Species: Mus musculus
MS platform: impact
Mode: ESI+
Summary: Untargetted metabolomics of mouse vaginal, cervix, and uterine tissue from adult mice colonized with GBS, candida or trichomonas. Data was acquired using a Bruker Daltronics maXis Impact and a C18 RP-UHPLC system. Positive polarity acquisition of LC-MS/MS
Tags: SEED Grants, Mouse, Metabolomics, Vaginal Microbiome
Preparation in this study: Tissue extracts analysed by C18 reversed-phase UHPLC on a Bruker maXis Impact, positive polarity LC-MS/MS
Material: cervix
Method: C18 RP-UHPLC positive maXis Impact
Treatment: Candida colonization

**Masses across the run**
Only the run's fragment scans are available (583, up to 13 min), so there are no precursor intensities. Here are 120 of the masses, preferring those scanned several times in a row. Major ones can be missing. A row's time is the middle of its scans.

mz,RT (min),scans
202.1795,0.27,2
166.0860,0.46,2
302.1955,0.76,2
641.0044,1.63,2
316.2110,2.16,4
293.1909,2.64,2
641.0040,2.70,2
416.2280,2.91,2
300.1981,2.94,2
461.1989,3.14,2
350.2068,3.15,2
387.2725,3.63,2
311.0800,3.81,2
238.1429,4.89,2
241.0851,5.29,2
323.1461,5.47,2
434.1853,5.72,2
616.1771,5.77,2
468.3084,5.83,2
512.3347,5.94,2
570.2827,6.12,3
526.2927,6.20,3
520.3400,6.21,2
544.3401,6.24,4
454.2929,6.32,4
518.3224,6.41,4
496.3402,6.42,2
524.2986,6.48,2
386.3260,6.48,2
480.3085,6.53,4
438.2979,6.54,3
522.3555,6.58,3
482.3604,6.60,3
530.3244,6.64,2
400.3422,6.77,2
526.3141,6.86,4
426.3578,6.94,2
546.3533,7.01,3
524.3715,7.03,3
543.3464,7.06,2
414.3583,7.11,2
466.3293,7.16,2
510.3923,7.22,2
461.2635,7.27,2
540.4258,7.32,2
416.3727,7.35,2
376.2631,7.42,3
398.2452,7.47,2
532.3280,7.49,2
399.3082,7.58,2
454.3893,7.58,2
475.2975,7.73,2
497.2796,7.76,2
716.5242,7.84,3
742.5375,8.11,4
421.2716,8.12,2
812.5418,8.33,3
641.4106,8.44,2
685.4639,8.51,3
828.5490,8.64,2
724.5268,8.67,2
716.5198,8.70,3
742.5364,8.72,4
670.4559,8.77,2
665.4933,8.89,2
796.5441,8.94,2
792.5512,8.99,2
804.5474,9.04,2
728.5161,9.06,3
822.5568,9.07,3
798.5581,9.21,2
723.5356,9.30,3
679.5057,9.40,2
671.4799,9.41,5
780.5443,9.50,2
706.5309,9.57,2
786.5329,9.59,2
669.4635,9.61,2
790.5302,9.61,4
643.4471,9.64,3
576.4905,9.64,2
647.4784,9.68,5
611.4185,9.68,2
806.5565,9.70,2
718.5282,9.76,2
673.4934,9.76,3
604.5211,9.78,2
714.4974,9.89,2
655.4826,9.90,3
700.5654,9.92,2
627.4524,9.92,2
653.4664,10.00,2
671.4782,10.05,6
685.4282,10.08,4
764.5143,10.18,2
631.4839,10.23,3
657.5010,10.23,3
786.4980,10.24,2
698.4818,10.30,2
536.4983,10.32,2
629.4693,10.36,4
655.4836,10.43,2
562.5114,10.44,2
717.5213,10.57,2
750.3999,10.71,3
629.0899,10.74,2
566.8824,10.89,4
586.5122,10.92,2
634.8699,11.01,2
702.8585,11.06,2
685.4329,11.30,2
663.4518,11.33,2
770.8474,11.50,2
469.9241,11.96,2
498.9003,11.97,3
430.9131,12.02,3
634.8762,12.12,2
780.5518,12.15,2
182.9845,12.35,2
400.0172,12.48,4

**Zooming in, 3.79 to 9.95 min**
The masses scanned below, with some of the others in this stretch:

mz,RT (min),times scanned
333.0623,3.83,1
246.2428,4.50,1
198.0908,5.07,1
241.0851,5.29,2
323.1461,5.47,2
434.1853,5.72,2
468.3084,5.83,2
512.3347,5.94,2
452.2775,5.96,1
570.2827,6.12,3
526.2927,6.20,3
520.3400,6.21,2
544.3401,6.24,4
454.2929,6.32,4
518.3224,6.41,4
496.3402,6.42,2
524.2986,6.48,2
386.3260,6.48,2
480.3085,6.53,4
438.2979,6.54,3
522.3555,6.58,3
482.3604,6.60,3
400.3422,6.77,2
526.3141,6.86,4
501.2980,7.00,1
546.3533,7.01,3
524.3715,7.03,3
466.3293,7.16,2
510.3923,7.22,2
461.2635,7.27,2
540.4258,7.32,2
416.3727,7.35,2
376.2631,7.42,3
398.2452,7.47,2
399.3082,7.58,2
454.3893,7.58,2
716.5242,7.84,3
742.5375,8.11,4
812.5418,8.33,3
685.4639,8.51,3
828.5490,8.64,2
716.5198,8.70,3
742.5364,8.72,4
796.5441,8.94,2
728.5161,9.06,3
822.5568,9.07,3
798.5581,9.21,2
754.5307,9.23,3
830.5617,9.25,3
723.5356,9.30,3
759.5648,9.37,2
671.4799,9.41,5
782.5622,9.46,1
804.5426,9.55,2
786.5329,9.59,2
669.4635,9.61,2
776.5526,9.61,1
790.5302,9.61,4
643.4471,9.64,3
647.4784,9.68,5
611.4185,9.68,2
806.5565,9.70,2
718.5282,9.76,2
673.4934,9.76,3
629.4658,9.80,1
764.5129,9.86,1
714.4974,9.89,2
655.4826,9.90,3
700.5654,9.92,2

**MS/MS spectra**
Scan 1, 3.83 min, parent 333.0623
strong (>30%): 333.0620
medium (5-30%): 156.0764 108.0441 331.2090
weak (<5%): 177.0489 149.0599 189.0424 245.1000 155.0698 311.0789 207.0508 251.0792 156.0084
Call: Likely formula C12H14N4O4S ([M+Na]+, ion C12H14N4NaO4S+). Likely class: Benzene and substituted derivatives.
Annotated peaks: m/z 108.0441 C6H6NO+; m/z 149.0599 C9H9O2+ loss of C3H5N4NaO2S; m/z 155.0698 C8H11O3+ loss of C4H3N4NaOS; m/z 156.0764 C6H10N3O2+ loss of C6H4NNaO2S; m/z 177.0489 C9H9N2S+ loss of C3H5N2NaO4; m/z 207.0508 C8H7N4O3+ loss of C4H7NaOS; m/z 245.1000 C10H14N4NaO2+ loss of C2O2S; m/z 251.0792 C10H11N4O4+ loss of C2H3NaS; m/z 333.0620 precursor

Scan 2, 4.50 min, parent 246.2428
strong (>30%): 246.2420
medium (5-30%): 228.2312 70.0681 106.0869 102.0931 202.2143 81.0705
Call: Ion formula C14H32NO2+; adduct and structure open.
Annotated peaks: m/z 81.0705 C6H9+; m/z 228.2312 C14H30NO+ loss of H2O; m/z 246.2420 precursor

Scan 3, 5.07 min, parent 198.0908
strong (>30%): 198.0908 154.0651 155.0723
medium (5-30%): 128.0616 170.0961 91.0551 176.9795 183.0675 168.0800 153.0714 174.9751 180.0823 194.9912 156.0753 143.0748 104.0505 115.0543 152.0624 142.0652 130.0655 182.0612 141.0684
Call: Ion formula C13H12NO+; adduct and structure open.
Annotated peaks: m/z 91.0551 C7H7+ loss of C6H5NO; m/z 104.0505 C7H6N+ loss of C6H6O; m/z 115.0543 C9H7+ loss of C4H5NO; m/z 128.0616 C10H8+•; m/z 142.0652 C10H8N+ loss of C3H4O; m/z 152.0624 C12H8+•; m/z 154.0651 C11H8N+ loss of C2H4O; m/z 155.0723 C11H9N+•; m/z 168.0800 C12H10N+ loss of CH2O; m/z 170.0961 C12H12N+ loss of CO; m/z 182.0612 C12H8NO+ loss of CH4; m/z 183.0675 C12H9NO+•; m/z 198.0908 precursor

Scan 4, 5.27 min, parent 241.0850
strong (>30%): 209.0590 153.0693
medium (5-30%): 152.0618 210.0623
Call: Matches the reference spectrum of Methyl 2-benzoylbenzoate. Formula C15H12O3, ion [M+H]+, structure COC(=O)c1ccccc1C(=O)c1ccccc1.
Annotated peaks: m/z 152.0618 C12H8+•; m/z 153.0693 C12H9+ loss of C3H4O3; m/z 209.0590 C14H9O2+ loss of CH4O

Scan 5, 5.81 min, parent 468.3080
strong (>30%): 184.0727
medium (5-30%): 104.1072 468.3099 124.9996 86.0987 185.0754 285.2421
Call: [M+H]+ of LPC 14:0, C22H46NO7P (rule-based lipid annotation). Branching and the place of the chain on the backbone are not determined.
Annotated peaks: m/z 104.1072 C5H14NO+; m/z 124.9996 C2H6O4P+; m/z 285.2421 C17H33O3+ loss of C5H14NO4P; m/z 468.3099 precursor

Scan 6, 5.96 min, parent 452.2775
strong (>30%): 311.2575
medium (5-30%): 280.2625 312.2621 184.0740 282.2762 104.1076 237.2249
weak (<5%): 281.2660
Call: Ion formula C21H43NO7P+; adduct and structure open.
Annotated peaks: m/z 104.1076 C5H14NO+; m/z 280.2625 C18H34NO+ loss of C3H9O6P; m/z 311.2575 C19H35O3+ loss of C2H8NO4P

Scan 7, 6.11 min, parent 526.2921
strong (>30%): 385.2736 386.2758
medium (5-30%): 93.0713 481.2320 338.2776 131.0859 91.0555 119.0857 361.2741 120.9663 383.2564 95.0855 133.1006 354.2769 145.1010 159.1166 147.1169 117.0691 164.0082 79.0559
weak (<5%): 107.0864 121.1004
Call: LPE 22:6, C27H44NO7P, [M+H]+; lysophosphatidylethanolamine by its class-specific fragments. Double-bond position and branching are not determined.
Annotated peaks: m/z 95.0855 C7H11+; m/z 107.0864 C8H11+; m/z 117.0691 C9H9+; m/z 119.0857 C9H11+; m/z 121.1004 C9H13+; m/z 131.0859 C10H11+; m/z 133.1006 C10H13+; m/z 145.1010 C11H13+; m/z 147.1169 C11H15+; m/z 159.1166 C12H15+; m/z 361.2741 C23H37O3+ loss of C4H8NO4P; m/z 385.2736 C25H37O3+ loss of C2H8NO4P

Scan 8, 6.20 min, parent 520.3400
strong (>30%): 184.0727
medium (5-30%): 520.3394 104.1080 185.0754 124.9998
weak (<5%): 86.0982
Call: Level 3: LPC 18:2 | C26H50NO7P | [M+H]+. The chain is known only by its carbons and double bonds.
Annotated peaks: m/z 104.1080 C5H14NO+; m/z 124.9998 C2H6O4P+; m/z 520.3394 precursor

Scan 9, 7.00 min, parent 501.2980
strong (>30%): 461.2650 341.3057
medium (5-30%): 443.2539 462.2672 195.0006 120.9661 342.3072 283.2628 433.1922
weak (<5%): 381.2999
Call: Ranked ion formulas (unconfirmed): C26H46O7P+, score 0.21. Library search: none.

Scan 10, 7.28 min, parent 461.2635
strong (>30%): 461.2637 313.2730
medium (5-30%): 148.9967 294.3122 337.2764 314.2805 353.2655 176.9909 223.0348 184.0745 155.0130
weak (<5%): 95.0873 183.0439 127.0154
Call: Tentatively CCCCCCCCCCCCCCCC(=O)OCC(O)COP(=O)(O)OCC or a related isomer (C21H43O7P, [M+Na]+).
Annotated peaks: m/z 148.9967 C2H7NaO4P+; m/z 223.0348 C5H13NaO6P+; m/z 313.2730 C19H37O3+ loss of C2H6NaO4P; m/z 353.2655 C19H38NaO4+ loss of C2H5O3P; m/z 461.2637 precursor

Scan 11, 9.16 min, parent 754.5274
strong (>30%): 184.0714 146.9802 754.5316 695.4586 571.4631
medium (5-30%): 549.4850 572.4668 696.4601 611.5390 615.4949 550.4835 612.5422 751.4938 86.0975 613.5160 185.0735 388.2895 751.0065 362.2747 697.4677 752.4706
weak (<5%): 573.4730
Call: Precursor loses C3H9N to 695.4586. By mass alone: 86.0975 C5H12N+. Formula: undetermined. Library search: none.

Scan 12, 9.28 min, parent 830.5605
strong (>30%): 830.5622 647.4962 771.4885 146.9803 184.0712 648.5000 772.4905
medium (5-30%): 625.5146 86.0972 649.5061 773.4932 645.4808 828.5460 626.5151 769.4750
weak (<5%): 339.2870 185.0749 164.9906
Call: Probably PC 38:5, C46H82NO8P, as [M+Na]+. This scan alone may not settle the call.
Annotated peaks: m/z 86.0972 C5H12N+; m/z 339.2870 C19H40NaO3+; m/z 830.5622 precursor

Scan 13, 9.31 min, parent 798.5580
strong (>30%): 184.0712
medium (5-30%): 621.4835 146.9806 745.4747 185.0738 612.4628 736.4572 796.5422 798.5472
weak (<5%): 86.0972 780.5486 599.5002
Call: Best ion formula, uncertain: C44H81NO9P+. This scan alone may not settle the call.

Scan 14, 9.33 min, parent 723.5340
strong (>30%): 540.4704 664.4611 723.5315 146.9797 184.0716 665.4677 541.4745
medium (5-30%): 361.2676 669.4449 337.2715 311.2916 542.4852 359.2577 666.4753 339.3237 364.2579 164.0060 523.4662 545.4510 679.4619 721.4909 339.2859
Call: Precursor loses C3H9N to 664.4611. Formula: undetermined. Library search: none.

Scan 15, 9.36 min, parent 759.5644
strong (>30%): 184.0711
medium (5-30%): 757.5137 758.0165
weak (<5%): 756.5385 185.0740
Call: Best ion formula, uncertain: C41H80N2O8P+. Another ion of the same compound would help confirm this.

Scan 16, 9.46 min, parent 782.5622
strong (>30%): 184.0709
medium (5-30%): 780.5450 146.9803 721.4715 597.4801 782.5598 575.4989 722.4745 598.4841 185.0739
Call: Best ion formula, uncertain: C42H82NNaO8P+. This scan alone may not settle the call.

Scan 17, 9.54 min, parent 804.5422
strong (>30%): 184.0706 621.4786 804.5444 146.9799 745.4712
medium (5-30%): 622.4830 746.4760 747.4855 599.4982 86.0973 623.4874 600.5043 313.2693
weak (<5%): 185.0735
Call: Precursor loses C3H9N to 745.4712. By mass alone: 86.0973 C5H12N+. Formula: undetermined. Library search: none.

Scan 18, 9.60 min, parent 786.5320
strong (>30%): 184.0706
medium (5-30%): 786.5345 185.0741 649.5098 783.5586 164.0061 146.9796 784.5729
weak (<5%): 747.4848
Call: Best ion formula, uncertain: C42H77NO10P+. This scan alone may not settle the call.

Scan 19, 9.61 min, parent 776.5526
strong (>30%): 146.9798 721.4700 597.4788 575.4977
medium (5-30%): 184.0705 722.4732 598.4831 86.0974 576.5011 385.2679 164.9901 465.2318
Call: Best ion formula, uncertain: C45H79NO7P+.

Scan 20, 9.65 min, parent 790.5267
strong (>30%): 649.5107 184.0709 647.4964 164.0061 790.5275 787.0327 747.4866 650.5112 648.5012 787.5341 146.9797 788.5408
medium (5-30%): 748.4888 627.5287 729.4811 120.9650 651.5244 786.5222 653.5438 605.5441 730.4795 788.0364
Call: Precursor loses C2H8NO4P to 649.5107. Formula: undetermined. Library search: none.

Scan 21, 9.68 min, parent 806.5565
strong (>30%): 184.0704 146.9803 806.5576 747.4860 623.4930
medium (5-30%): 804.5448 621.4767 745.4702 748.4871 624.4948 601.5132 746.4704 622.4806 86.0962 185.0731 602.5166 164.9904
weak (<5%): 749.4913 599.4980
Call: Precursor loses C3H9N to 747.4860. By mass alone: 86.0962 C5H12N+. Formula: undetermined. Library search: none.

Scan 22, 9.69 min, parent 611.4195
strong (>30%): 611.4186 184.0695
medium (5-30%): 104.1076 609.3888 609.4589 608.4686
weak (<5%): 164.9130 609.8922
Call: Best ion formula, uncertain: C33H60N2O6P+. This scan alone may not settle the call.

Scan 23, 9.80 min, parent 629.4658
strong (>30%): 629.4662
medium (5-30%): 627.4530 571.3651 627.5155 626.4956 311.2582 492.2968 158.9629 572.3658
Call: Best ion formula, uncertain: C37H64NaO6+. What was isolated is the M+2 isotope of that ion.

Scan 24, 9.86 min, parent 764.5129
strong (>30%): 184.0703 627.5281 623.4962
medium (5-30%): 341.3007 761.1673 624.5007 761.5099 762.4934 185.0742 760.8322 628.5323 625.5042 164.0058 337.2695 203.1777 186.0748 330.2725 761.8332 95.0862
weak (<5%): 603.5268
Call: Precursor loses C2H8NO4P to 623.4962. By mass alone: 95.0862 C7H11+. Formula: undetermined. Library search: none.

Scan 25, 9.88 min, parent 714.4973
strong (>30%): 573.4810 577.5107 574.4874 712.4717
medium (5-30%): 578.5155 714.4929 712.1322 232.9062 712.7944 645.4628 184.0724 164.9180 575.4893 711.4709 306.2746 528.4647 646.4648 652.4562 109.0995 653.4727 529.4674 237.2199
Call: Precursor loses C2H8NO4P to 573.4810. Formula: undetermined. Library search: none.

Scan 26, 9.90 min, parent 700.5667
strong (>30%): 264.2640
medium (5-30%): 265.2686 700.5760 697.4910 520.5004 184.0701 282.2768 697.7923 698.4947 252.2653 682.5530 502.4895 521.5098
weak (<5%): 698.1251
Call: Best ion formula, uncertain: C40H78NO8+. This scan alone may not settle the call. Much of the strong signal is not assigned to this ion.

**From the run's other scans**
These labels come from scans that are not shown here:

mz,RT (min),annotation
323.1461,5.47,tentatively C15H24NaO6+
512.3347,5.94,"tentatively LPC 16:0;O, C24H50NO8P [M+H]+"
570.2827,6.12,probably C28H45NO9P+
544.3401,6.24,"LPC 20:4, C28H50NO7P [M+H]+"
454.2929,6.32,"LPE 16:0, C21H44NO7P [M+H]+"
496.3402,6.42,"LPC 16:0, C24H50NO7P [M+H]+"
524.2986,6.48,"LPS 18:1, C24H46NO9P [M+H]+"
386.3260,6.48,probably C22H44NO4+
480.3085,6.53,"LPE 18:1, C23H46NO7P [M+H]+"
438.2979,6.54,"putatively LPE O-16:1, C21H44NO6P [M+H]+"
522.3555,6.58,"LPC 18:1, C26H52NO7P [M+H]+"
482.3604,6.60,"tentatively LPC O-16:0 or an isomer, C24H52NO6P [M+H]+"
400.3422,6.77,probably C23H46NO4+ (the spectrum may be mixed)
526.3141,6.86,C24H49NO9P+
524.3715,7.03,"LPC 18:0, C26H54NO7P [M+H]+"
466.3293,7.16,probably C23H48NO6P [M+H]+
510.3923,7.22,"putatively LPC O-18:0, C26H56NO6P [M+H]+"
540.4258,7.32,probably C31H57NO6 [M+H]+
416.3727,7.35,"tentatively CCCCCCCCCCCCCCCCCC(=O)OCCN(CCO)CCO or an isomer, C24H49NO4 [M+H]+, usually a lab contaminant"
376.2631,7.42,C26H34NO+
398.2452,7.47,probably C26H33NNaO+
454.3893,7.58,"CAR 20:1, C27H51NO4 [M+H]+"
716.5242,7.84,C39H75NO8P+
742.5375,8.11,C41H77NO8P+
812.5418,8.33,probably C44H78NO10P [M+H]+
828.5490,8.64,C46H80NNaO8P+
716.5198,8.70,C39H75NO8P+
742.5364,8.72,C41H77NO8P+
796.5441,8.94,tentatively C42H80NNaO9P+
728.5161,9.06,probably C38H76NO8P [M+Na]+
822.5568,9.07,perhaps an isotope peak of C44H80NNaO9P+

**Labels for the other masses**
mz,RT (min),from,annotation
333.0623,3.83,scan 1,probably C12H14N4O4S [M+Na]+
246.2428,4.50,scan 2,C14H32NO2+
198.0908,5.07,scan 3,C13H12NO+
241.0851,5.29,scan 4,"putatively Methyl 2-benzoylbenzoate, C15H12O3 [M+H]+, usually a lab contaminant"
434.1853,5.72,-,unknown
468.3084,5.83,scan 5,"LPC 14:0, C22H46NO7P [M+H]+"
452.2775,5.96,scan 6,C21H43NO7P+
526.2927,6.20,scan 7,"LPE 22:6, C27H44NO7P [M+H]+"
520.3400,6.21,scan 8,"LPC 18:2, C26H50NO7P [M+H]+"
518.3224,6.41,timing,probably [M+Na]+ of the molecule that gives 496.3402 (LPC 16:0)
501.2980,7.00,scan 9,unknown
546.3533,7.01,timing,probably [M+Na]+ of the molecule that gives 524.3715 (LPC 18:0)
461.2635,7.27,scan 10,"tentatively CCCCCCCCCCCCCCCC(=O)OCC(O)COP(=O)(O)OCC or an isomer, C21H43O7P [M+Na]+"
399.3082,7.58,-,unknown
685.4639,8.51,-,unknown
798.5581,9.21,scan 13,tentatively C44H81NO9P+
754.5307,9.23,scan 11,unknown
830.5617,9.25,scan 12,"likely PC 38:5, C46H82NO8P [M+Na]+"
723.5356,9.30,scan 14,unknown
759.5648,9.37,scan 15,tentatively C41H80N2O8P+
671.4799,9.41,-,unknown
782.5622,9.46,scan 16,tentatively C42H82NNaO8P+
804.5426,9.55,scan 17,unknown
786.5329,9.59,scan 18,tentatively C42H77NO10P+
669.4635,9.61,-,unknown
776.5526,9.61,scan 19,tentatively C45H79NO7P+
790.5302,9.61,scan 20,unknown
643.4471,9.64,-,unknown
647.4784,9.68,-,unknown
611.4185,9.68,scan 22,tentatively C33H60N2O6P+
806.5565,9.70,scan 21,unknown
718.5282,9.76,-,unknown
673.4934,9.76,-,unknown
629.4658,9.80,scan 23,perhaps an isotope peak of C37H64NaO6+
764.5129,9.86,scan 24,unknown
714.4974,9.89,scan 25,unknown
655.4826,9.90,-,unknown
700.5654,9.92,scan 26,tentatively C40H78NO8+ (the spectrum may be mixed)

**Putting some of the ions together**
- At 6.42 min, 2 masses probably come from one molecule, LPC 16:0 (C24H50NO7P): 496.3402 [M+H]+ and 518.3224 [M+Na]+.
- At 7.03 min, 2 masses probably come from one molecule, LPC 18:0 (C26H54NO7P): 524.3715 [M+H]+ and 546.3533 [M+Na]+.